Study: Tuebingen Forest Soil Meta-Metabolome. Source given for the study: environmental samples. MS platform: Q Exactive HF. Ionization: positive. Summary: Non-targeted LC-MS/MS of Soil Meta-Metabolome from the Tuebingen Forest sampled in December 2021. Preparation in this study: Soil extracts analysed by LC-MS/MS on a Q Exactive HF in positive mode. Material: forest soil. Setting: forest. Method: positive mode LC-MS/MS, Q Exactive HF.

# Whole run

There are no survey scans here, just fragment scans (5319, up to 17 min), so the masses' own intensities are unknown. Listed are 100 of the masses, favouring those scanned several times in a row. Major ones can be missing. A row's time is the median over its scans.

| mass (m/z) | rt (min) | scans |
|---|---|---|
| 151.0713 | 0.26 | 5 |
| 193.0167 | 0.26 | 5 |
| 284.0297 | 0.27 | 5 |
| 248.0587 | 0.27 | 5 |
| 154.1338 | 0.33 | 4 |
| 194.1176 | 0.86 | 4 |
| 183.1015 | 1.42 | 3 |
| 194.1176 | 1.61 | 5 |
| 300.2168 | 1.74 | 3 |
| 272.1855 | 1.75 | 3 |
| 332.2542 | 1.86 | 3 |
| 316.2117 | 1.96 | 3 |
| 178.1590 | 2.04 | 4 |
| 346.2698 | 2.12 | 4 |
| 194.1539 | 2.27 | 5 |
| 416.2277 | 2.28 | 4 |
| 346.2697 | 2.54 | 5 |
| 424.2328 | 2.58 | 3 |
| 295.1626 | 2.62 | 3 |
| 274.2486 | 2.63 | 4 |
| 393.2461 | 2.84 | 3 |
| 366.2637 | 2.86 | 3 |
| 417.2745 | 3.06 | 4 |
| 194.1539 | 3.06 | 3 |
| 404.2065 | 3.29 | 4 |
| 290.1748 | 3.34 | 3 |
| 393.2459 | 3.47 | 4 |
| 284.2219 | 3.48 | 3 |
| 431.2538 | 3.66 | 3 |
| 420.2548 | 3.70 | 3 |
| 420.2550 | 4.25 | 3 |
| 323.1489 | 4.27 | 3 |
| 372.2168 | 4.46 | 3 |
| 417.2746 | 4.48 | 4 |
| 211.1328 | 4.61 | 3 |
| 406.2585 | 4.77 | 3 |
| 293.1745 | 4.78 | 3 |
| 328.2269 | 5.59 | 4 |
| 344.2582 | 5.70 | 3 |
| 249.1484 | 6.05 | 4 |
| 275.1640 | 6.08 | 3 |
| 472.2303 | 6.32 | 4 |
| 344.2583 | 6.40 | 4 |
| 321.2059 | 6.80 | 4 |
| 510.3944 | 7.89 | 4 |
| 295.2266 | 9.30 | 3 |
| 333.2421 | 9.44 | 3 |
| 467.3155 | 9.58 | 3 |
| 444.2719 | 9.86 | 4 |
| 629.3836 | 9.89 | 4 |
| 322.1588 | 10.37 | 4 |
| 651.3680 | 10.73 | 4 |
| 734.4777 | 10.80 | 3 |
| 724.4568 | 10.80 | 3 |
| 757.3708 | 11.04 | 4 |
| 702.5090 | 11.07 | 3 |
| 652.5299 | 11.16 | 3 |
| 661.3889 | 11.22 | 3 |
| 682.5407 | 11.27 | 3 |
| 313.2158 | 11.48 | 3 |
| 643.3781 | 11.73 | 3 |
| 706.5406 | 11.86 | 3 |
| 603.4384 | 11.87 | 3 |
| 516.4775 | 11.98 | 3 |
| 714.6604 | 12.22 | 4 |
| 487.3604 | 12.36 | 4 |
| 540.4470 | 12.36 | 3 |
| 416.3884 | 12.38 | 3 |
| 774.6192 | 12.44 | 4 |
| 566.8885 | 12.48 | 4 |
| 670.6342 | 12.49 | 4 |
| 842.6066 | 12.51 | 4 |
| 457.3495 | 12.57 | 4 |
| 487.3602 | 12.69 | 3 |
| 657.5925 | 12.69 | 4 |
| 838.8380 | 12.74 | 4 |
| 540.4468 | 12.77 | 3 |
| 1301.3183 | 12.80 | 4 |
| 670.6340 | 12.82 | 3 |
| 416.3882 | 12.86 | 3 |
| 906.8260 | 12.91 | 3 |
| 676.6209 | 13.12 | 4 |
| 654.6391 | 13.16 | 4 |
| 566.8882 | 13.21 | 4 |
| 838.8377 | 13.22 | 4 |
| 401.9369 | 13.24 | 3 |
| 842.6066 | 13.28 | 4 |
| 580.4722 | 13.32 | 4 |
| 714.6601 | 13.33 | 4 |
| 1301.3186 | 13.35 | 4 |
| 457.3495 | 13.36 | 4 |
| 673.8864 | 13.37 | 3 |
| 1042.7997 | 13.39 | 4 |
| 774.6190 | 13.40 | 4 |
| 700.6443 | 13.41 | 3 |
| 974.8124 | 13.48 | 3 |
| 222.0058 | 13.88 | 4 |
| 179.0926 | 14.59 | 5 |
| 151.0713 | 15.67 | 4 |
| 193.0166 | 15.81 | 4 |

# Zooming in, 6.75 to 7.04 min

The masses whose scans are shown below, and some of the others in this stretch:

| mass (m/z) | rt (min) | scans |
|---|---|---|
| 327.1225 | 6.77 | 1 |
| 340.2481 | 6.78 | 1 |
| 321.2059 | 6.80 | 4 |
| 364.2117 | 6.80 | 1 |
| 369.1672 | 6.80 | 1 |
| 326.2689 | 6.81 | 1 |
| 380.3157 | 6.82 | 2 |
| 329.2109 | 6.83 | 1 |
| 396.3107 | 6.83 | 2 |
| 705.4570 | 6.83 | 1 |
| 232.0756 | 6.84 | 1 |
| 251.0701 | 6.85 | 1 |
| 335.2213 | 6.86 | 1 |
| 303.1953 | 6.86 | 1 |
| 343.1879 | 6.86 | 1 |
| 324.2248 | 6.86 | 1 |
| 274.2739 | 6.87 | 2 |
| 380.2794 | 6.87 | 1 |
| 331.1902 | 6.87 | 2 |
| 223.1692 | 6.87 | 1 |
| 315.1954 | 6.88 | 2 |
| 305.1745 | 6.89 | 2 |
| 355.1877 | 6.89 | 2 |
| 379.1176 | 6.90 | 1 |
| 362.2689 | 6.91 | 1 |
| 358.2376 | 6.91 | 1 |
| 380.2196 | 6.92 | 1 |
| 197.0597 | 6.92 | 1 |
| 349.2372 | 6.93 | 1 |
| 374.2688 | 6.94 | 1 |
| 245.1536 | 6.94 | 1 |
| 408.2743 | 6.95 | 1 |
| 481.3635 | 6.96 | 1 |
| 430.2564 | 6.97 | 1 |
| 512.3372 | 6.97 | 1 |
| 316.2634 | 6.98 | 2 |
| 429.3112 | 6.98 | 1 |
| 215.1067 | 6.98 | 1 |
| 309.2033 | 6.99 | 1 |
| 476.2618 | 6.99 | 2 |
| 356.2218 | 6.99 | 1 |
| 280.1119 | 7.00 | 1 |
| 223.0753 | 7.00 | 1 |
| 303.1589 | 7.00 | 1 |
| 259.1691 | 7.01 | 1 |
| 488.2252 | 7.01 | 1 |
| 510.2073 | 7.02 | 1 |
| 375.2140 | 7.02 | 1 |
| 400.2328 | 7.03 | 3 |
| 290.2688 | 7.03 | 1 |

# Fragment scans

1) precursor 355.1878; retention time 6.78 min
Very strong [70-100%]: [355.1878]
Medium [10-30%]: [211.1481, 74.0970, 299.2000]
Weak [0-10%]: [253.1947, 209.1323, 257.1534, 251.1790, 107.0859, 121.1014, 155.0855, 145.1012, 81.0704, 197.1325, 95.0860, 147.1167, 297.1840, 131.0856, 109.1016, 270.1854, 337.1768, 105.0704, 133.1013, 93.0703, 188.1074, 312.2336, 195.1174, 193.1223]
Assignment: Likely formula C20H28O4 ([M+Na]+, ion C20H28NaO4+). Confidence 0.95.
Peaks: 355.1878: precursor | 297.1840: C18H26NaO2+ (C2H2O2 lost) | 257.1534: C17H21O2+ (C3H7NaO2 lost) | 253.1947: C19H25+ | 251.1790: C19H23+ | 211.1481: C16H19+ | 209.1323: C16H17+ | 197.1325: C15H17+ | 195.1174: C15H15+ | 193.1223: C12H17O2+ | 155.0855: C12H11+ | 109.1016: C8H13+ | 107.0859: C8H11+ | 105.0704: C8H9+ | 95.0860: C7H11+ | 93.0703: C7H9+ | 81.0704: C6H9+

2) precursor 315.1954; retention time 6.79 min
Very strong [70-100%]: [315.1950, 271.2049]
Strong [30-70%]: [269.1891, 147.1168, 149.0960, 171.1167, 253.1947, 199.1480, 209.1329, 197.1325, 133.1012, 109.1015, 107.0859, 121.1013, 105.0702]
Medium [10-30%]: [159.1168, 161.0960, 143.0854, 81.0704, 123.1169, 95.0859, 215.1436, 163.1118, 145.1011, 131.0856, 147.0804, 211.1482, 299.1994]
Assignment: Ion formula C20H27O3+; adduct and structure open. Confidence 1.00.
Peaks: 315.1950: precursor | 253.1947: C19H25+ (CH2O3 lost) | 215.1436: C15H19O+ | 211.1482: C16H19+ | 209.1329: C16H17+ | 199.1480: C15H19+ | 197.1325: C15H17+ | 171.1167: C13H15+ | 163.1118: C11H15O+ | 161.0960: C11H13O+ | 147.0804: C10H11O+ | 143.0854: C11H11+ | 109.1015: C8H13+ | 107.0859: C8H11+ | 105.0702: C8H9+ | 95.0859: C7H11+ | 81.0704: C6H9+

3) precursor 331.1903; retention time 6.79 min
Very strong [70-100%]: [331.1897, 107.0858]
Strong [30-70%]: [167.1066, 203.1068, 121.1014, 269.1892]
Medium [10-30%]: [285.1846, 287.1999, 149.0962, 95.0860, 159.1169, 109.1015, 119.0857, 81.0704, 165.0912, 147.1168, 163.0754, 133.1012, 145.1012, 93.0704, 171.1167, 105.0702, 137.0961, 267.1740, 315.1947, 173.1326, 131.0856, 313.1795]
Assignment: Ion formula C20H27O4+; adduct and structure open. Confidence 0.99.
Peaks: 331.1897: precursor | 313.1795: C20H25O3+ (H2O lost) | 285.1846: C19H25O2+ (CH2O2 lost) | 267.1740: C19H23O+ (CH2O2 + H2O lost) | 203.1068: C13H15O2+ | 171.1167: C13H15+ | 167.1066: C10H15O2+ | 165.0912: C10H13O2+ | 163.0754: C10H11O2+ | 137.0961: C9H13O+ | 119.0857: C9H11+ | 109.1015: C8H13+ | 107.0858: C8H11+ | 105.0702: C8H9+ | 95.0860: C7H11+ | 93.0704: C7H9+ | 81.0704: C6H9+

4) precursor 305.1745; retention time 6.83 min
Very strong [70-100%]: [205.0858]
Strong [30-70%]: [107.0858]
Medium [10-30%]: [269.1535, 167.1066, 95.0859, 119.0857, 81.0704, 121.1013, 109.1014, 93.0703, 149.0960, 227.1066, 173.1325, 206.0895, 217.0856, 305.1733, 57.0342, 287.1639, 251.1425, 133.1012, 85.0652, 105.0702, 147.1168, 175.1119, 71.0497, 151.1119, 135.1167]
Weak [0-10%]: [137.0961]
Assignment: Ion formula C18H25O4+; adduct and structure open. Confidence 0.98.
Peaks: 305.1733: precursor | 287.1639: C18H23O3+ (H2O lost) | 269.1535: C18H21O2+ (2 H2O lost) | 251.1425: C18H19O+ (3 H2O lost) | 227.1066: C15H15O2+ | 217.0856: C13H13O3+ (C5H12O lost) | 205.0858: C12H13O3+ | 175.1119: C12H15O+ | 167.1066: C10H15O2+ | 151.1119: C10H15O+ | 137.0961: C9H13O+ | 119.0857: C9H11+ | 109.1014: C8H13+ | 107.0858: C8H11+ | 105.0702: C8H9+ | 95.0859: C7H11+ | 93.0703: C7H9+ | 85.0652: C5H9O+ | 81.0704: C6H9+ | 71.0497: C4H7O+ | 57.0342: C3H5O+

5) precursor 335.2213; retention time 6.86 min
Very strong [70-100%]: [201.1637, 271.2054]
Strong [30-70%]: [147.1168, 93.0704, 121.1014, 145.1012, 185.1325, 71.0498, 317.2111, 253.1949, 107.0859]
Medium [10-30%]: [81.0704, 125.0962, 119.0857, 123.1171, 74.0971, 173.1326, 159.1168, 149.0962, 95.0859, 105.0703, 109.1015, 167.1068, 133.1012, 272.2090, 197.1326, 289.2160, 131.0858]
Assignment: Ion formula C20H31O4+; adduct and structure open. Confidence 1.00.
Peaks: 317.2111: C20H29O3+ (H2O lost) | 289.2160: C19H29O2+ (CH2O2 lost) | 271.2054: C19H27O+ (CH2O2 + H2O lost) | 253.1949: C19H25+ | 201.1637: C15H21+ | 185.1325: C14H17+ | 167.1068: C10H15O2+ | 125.0962: C8H13O+ | 119.0857: C9H11+ | 109.1015: C8H13+ | 107.0859: C8H11+ | 105.0703: C8H9+ | 95.0859: C7H11+ | 93.0704: C7H9+ | 81.0704: C6H9+ | 71.0498: C4H7O+

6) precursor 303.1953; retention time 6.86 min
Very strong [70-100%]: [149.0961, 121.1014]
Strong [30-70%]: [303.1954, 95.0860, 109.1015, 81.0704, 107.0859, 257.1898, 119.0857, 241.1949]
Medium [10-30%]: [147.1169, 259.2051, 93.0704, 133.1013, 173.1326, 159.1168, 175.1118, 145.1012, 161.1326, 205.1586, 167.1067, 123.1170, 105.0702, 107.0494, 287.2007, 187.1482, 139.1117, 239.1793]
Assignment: Ion formula C19H27O3+; adduct and structure open. Confidence 1.00.
Peaks: 303.1954: precursor | 259.2051: C18H27O+ (CO2 lost) | 257.1898: C18H25O+ (CH2O2 lost) | 241.1949: C18H25+ (CH2O3 lost) | 239.1793: C18H23+ (CH2O2 + H2O lost) | 205.1586: C14H21O+ (C5H6O2 lost) | 187.1482: C14H19+ | 175.1118: C12H15O+ | 167.1067: C10H15O2+ | 161.1326: C12H17+ | 139.1117: C9H15O+ | 119.0857: C9H11+ | 109.1015: C8H13+ | 107.0859: C8H11+ | 107.0494: C7H7O+ | 105.0702: C8H9+ | 95.0860: C7H11+ | 93.0704: C7H9+ | 81.0704: C6H9+

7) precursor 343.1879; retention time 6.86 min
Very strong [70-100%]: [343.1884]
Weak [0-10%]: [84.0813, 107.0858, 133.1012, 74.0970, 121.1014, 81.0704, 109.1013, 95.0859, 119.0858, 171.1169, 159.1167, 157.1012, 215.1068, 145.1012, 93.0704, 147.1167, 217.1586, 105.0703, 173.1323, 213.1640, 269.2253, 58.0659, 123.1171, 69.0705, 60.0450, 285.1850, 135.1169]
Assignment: Small ions: 171.1169 C13H15+, 157.1012 C12H13+, 119.0858 C9H11+, 109.1013 C8H13+, 107.0858 C8H11+, 105.0703 C8H9+, 95.0859 C7H11+, 93.0704 C7H9+, 84.0813 C5H10N+, 81.0704 C6H9+. No formula scored well. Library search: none.

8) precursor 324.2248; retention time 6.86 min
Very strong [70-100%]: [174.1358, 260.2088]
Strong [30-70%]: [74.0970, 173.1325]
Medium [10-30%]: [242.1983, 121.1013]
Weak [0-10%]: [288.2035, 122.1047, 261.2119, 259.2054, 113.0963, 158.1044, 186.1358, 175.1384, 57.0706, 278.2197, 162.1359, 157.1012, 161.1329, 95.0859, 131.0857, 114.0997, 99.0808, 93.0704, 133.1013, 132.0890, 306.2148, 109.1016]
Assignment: Tentative composition C19H31O4+. The selected precursor is its M+1 isotope peak.

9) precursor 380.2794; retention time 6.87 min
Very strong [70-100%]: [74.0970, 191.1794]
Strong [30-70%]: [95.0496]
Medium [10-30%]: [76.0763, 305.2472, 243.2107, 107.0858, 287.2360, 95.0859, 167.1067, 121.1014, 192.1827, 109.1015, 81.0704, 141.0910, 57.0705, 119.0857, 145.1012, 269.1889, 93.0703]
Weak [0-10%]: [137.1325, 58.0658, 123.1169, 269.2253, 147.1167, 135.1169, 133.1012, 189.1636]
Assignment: Ion formula C22H38NO4+; adduct and structure open. Confidence 1.00.
Peaks: 305.2472: C20H33O2+ (C2H5NO2 lost) | 243.2107: C18H27+ | 191.1794: C14H23+ | 189.1636: C14H21+ | 167.1067: C10H15O2+ | 141.0910: C8H13O2+ | 137.1325: C10H17+ | 119.0857: C9H11+ | 109.1015: C8H13+ | 107.0858: C8H11+ | 95.0859: C7H11+ | 95.0496: C6H7O+ | 93.0703: C7H9+ | 81.0704: C6H9+ | 76.0763: C3H10NO+ | 74.0970: C4H12N+ | 58.0658: C3H8N+ | 57.0705: C4H9+

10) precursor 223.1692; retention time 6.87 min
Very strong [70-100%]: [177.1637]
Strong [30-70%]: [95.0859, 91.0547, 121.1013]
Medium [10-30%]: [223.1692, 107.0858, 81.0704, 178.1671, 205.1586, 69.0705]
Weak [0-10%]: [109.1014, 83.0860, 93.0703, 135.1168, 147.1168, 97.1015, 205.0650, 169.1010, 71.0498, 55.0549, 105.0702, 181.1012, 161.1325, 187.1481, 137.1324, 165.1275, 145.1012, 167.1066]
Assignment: Ion formula C14H23O2+; adduct and structure open. A better scan would help confirm this. Confidence 0.98.
Peaks: 223.1692: precursor | 205.1586: C14H21O+ (H2O lost) | 177.1637: C13H21+ (CH2O2 lost) | 109.1014: C8H13+ | 107.0858: C8H11+ | 105.0702: C8H9+ | 97.1015: C7H13+ | 95.0859: C7H11+ | 93.0703: C7H9+ | 91.0547: C7H7+ | 83.0860: C6H11+ | 81.0704: C6H9+ | 71.0498: C4H7O+ | 69.0705: C5H9+ | 55.0549: C4H7+

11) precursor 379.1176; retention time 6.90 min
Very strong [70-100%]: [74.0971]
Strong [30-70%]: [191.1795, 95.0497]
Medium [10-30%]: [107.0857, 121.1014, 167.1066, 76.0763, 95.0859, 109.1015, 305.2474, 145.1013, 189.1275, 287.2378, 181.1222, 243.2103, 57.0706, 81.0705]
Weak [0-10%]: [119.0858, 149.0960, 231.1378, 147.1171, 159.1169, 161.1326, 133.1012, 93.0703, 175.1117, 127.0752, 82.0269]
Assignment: Small ions: 161.1326 C12H17+, 127.0752 C7H11O2+, 119.0858 C9H11+, 109.1015 C8H13+, 107.0857 C8H11+, 95.0859 C7H11+, 95.0497 C6H7O+, 93.0703 C7H9+, 81.0705 C6H9+, 76.0763 C3H10NO+. No formula scored well. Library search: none.

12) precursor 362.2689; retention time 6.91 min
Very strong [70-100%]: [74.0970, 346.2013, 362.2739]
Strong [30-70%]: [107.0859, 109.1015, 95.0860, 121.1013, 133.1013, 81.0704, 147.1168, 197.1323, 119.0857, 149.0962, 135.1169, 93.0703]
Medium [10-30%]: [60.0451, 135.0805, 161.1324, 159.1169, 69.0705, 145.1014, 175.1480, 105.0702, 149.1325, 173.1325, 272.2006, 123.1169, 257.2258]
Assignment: Small ions: 161.1324 C12H17+, 149.1325 C11H17+, 135.0805 C9H11O+, 119.0857 C9H11+, 109.1015 C8H13+, 107.0859 C8H11+, 105.0702 C8H9+, 95.0860 C7H11+, 93.0703 C7H9+, 81.0704 C6H9+. No formula scored well. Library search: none.

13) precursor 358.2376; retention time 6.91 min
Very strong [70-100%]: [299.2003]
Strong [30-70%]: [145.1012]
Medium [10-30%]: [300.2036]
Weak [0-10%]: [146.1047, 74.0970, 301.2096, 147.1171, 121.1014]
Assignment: Tentative composition C22H32NO3+. Confidence 0.88.
Peaks: 299.2003: C20H27O2+ (C2H5NO lost)

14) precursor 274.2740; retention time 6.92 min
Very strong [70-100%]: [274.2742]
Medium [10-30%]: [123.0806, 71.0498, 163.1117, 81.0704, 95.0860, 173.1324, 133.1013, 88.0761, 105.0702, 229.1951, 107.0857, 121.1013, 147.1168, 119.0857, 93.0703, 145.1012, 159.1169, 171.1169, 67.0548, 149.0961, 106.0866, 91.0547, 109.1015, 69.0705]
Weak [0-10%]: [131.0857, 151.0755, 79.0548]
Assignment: Tentative composition C16H36NO2+.

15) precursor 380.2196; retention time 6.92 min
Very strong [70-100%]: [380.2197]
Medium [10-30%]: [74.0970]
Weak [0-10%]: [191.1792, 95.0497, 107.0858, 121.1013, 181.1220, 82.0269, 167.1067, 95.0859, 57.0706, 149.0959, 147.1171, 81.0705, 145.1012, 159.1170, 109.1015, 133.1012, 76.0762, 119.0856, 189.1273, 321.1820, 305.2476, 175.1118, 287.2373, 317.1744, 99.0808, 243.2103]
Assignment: Tentative composition C22H31NNaO3+. Another ion of the same compound would help confirm this. Confidence 0.88.
Peaks: 380.2197: precursor | 321.1820: C20H26NaO2+ (C2H5NO lost) | 287.2373: C20H31O+ (C2NNaO2 lost) | 243.2103: C18H27+ | 191.1792: C14H23+ | 189.1273: C13H17O+ | 181.1220: C11H17O2+ | 175.1118: C12H15O+ | 167.1067: C10H15O2+ | 119.0856: C9H11+ | 109.1015: C8H13+ | 107.0858: C8H11+ | 99.0808: C6H11O+ | 95.0859: C7H11+ | 95.0497: C6H7O+ | 82.0269: C2H5NNaO+ | 81.0705: C6H9+ | 76.0762: C3H10NO+ | 74.0970: C4H12N+ | 57.0706: C4H9+

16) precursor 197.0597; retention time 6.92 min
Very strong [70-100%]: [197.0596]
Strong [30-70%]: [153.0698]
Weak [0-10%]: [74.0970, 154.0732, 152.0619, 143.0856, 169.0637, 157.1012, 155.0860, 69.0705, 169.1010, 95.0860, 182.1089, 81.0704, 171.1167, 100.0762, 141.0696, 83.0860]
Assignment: Tentative composition C13H9O2+. Confidence 0.60.
Chance of each structure for C13H8O2 [M+H]+: O=C1C=C2C3=CC4=CC=CC4(C=C2O1)C3 13% | azuleno[2,1-c]pyran-1-one, O=c1occc2c3cccccc-3cc12 8% | cyclopenta[a]indene-2-carboxylic acid, O=C(O)C1=CC2=Cc3ccccc3C2=C1 5% | 2-[2-(furan-2-yl)ethynyl]benzaldehyde, O=Cc1ccccc1C#Cc1ccco1 3% | something else 71%
Peaks: 197.0596: precursor | 153.0698: C12H9+ (CO2 lost) | 152.0619: C12H8+•

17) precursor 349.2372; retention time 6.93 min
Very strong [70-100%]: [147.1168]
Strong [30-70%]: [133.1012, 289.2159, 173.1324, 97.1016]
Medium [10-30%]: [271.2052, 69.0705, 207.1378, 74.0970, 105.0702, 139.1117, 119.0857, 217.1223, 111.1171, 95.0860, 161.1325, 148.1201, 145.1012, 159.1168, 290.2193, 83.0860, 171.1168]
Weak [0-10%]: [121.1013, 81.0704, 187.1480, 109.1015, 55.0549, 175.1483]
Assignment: Likely formula C21H32O4 ([M+H]+, ion C21H33O4+). Confidence 0.86.
Peaks: 289.2159: C19H29O2+ (C2H4O2 lost) | 271.2052: C19H27O+ (C2H6O3 lost) | 217.1223: C14H17O2+ | 207.1378: C13H19O2+ | 187.1480: C14H19+ | 175.1483: C13H19+ | 171.1168: C13H15+ | 161.1325: C12H17+ | 139.1117: C9H15O+ | 119.0857: C9H11+ | 111.1171: C8H15+ | 109.1015: C8H13+ | 105.0702: C8H9+ | 97.1016: C7H13+ | 95.0860: C7H11+ | 83.0860: C6H11+ | 81.0704: C6H9+ | 69.0705: C5H9+ | 55.0549: C4H7+

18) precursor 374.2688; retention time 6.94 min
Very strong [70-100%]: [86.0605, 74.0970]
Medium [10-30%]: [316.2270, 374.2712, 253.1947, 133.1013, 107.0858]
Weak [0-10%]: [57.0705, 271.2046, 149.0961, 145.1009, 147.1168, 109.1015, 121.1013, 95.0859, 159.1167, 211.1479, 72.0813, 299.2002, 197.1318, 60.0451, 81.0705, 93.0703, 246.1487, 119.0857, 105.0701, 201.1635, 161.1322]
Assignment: Likely formula C23H35NO3 ([M+H]+, ion C23H36NO3+). Confidence 0.84.
Peaks: 374.2712: precursor | 316.2270: C20H30NO2+ (C3H6O lost) | 299.2002: C20H27O2+ (C3H9NO lost) | 253.1947: C19H25+ | 246.1487: C15H20NO2+ | 211.1479: C16H19+ | 201.1635: C15H21+ | 197.1318: C15H17+ | 161.1322: C12H17+ | 119.0857: C9H11+ | 109.1015: C8H13+ | 107.0858: C8H11+ | 105.0701: C8H9+ | 95.0859: C7H11+ | 93.0703: C7H9+ | 86.0605: C4H8NO+ | 81.0705: C6H9+ | 74.0970: C4H12N+ | 72.0813: C4H10N+ | 60.0451: C2H6NO+ | 57.0705: C4H9+

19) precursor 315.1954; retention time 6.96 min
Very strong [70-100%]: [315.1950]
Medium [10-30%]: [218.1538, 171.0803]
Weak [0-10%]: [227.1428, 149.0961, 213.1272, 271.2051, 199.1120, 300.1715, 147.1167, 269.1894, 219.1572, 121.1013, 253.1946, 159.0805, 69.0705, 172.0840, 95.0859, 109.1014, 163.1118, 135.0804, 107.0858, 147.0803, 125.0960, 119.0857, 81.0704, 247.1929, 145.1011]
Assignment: Ion formula C20H27O3+; adduct and structure open. Confidence 0.96.
Chance of each structure for C20H26O3 [M+H]+: 12-Oxograndiflorenic acid, C=C1CC23CCC4C(C)(C(=O)O)CCCC4(C)C2=CC(=O)C1C3 7% | CC(C)c1ccc2c(c1)C(=O)CC1C(C)(C(=O)O)CCCC21C 4% | CC(C)c1ccc2c(c1)C(=O)C(O)C1C(C)(C=O)CCCC21C 3% | something else 86%
Peaks: 315.1950: precursor | 300.1715: C19H24O3+• | 271.2051: C19H27O+ (CO2 lost) | 269.1894: C19H25O+ (CH2O2 lost) | 253.1946: C19H25+ (CH2O3 lost) | 227.1428: C16H19O+ (C4H8O2 lost) | 213.1272: C15H17O+ | 199.1120: C14H15O+ | 171.0803: C12H11O+ | 163.1118: C11H15O+ | 159.0805: C11H11O+ | 147.0803: C10H11O+ | 135.0804: C9H11O+ | 125.0960: C8H13O+ | 119.0857: C9H11+ | 109.1014: C8H13+ | 107.0858: C8H11+ | 95.0859: C7H11+ | 81.0704: C6H9+ | 69.0705: C5H9+

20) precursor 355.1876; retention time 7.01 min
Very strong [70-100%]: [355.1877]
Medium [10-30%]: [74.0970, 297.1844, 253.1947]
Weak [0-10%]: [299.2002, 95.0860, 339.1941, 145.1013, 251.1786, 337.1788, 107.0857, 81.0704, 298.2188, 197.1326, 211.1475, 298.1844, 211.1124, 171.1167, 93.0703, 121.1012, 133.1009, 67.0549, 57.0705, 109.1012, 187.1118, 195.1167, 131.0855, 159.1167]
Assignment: Likely formula C20H28O4 ([M+Na]+, ion C20H28NaO4+). Confidence 0.94.
Peaks: 355.1877: precursor | 337.1788: C20H26NaO3+ (H2O lost) | 297.1844: C20H25O2+ | 253.1947: C19H25+ | 211.1475: C16H19+ | 211.1124: C15H15O+ | 197.1326: C15H17+ | 195.1167: C15H15+ | 187.1118: C13H15O+ | 171.1167: C13H15+ | 109.1012: C8H13+ | 107.0857: C8H11+ | 95.0860: C7H11+ | 93.0703: C7H9+ | 81.0704: C6H9+ | 67.0549: C5H7+ | 57.0705: C4H9+

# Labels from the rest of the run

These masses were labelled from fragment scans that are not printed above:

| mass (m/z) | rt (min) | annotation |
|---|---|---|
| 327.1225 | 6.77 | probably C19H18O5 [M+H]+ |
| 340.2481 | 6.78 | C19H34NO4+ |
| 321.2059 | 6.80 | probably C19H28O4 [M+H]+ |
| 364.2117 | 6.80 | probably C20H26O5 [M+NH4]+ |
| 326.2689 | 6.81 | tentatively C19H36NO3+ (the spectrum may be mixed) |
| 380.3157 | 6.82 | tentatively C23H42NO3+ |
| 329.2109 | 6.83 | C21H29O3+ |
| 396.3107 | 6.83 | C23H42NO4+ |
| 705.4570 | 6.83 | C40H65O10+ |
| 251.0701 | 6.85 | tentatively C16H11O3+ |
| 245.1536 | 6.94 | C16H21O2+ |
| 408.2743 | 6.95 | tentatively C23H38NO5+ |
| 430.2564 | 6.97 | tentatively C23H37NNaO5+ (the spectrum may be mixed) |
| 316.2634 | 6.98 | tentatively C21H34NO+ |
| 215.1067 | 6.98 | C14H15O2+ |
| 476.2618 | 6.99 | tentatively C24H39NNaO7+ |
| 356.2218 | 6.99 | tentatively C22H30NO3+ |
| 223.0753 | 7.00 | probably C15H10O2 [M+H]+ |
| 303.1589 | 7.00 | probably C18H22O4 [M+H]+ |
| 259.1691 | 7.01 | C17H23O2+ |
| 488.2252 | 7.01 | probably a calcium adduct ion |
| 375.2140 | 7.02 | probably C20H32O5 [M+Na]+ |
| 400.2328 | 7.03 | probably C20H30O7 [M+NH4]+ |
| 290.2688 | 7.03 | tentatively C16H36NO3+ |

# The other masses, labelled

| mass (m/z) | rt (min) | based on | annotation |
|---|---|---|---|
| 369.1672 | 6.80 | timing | probably [M+Na]+ of the molecule that gives 364.2117 (C20H26O5) |
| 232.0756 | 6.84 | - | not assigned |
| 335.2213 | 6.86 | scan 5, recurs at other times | C20H31O4+ (perhaps background, or a peak's tail) |
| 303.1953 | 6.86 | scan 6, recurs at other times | C19H27O3+ (perhaps background, or a peak's tail) |
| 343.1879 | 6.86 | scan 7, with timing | probably [M+Na]+ of the molecule that gives 321.2059 (C19H28O4) |
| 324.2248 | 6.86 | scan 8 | perhaps an isotope peak of C19H31O4+ |
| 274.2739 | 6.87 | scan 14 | tentatively C16H36NO2+ |
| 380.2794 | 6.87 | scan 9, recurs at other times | C22H38NO4+ (perhaps background, or a peak's tail) |
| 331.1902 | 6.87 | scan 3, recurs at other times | C20H27O4+ (perhaps background, or a peak's tail) |
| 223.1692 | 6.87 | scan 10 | probably C14H23O2+ |
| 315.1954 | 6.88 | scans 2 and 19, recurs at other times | C20H27O3+ (perhaps background, or a peak's tail) |
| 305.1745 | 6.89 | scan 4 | C18H25O4+ |
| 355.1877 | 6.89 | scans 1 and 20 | probably C20H28O4 [M+Na]+ |
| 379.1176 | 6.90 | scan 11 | not assigned |
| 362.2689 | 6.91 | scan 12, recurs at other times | not assigned (perhaps background, or a peak's tail) |
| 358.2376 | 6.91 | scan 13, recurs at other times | tentatively C22H32NO3+ (perhaps background, or a peak's tail) |
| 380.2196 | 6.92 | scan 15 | tentatively C22H31NNaO3+ |
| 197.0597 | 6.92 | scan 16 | tentatively C13H9O2+ |
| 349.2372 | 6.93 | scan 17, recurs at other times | probably C21H32O4 [M+H]+ (perhaps background, or a peak's tail) |
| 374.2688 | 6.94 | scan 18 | probably C23H35NO3 [M+H]+ |
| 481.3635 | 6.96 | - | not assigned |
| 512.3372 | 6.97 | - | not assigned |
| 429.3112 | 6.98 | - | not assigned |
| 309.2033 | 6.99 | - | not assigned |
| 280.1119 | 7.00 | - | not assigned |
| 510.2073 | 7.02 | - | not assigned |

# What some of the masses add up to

- At 6.80 min, 2 masses probably come from one molecule, C19H28O4: 321.2059 [M+H]+ and 343.1879 [M+Na]+.
- At 6.80 min, 2 masses probably come from one molecule, C20H26O5: 364.2117 [M+NH4]+ and 369.1672 [M+Na]+.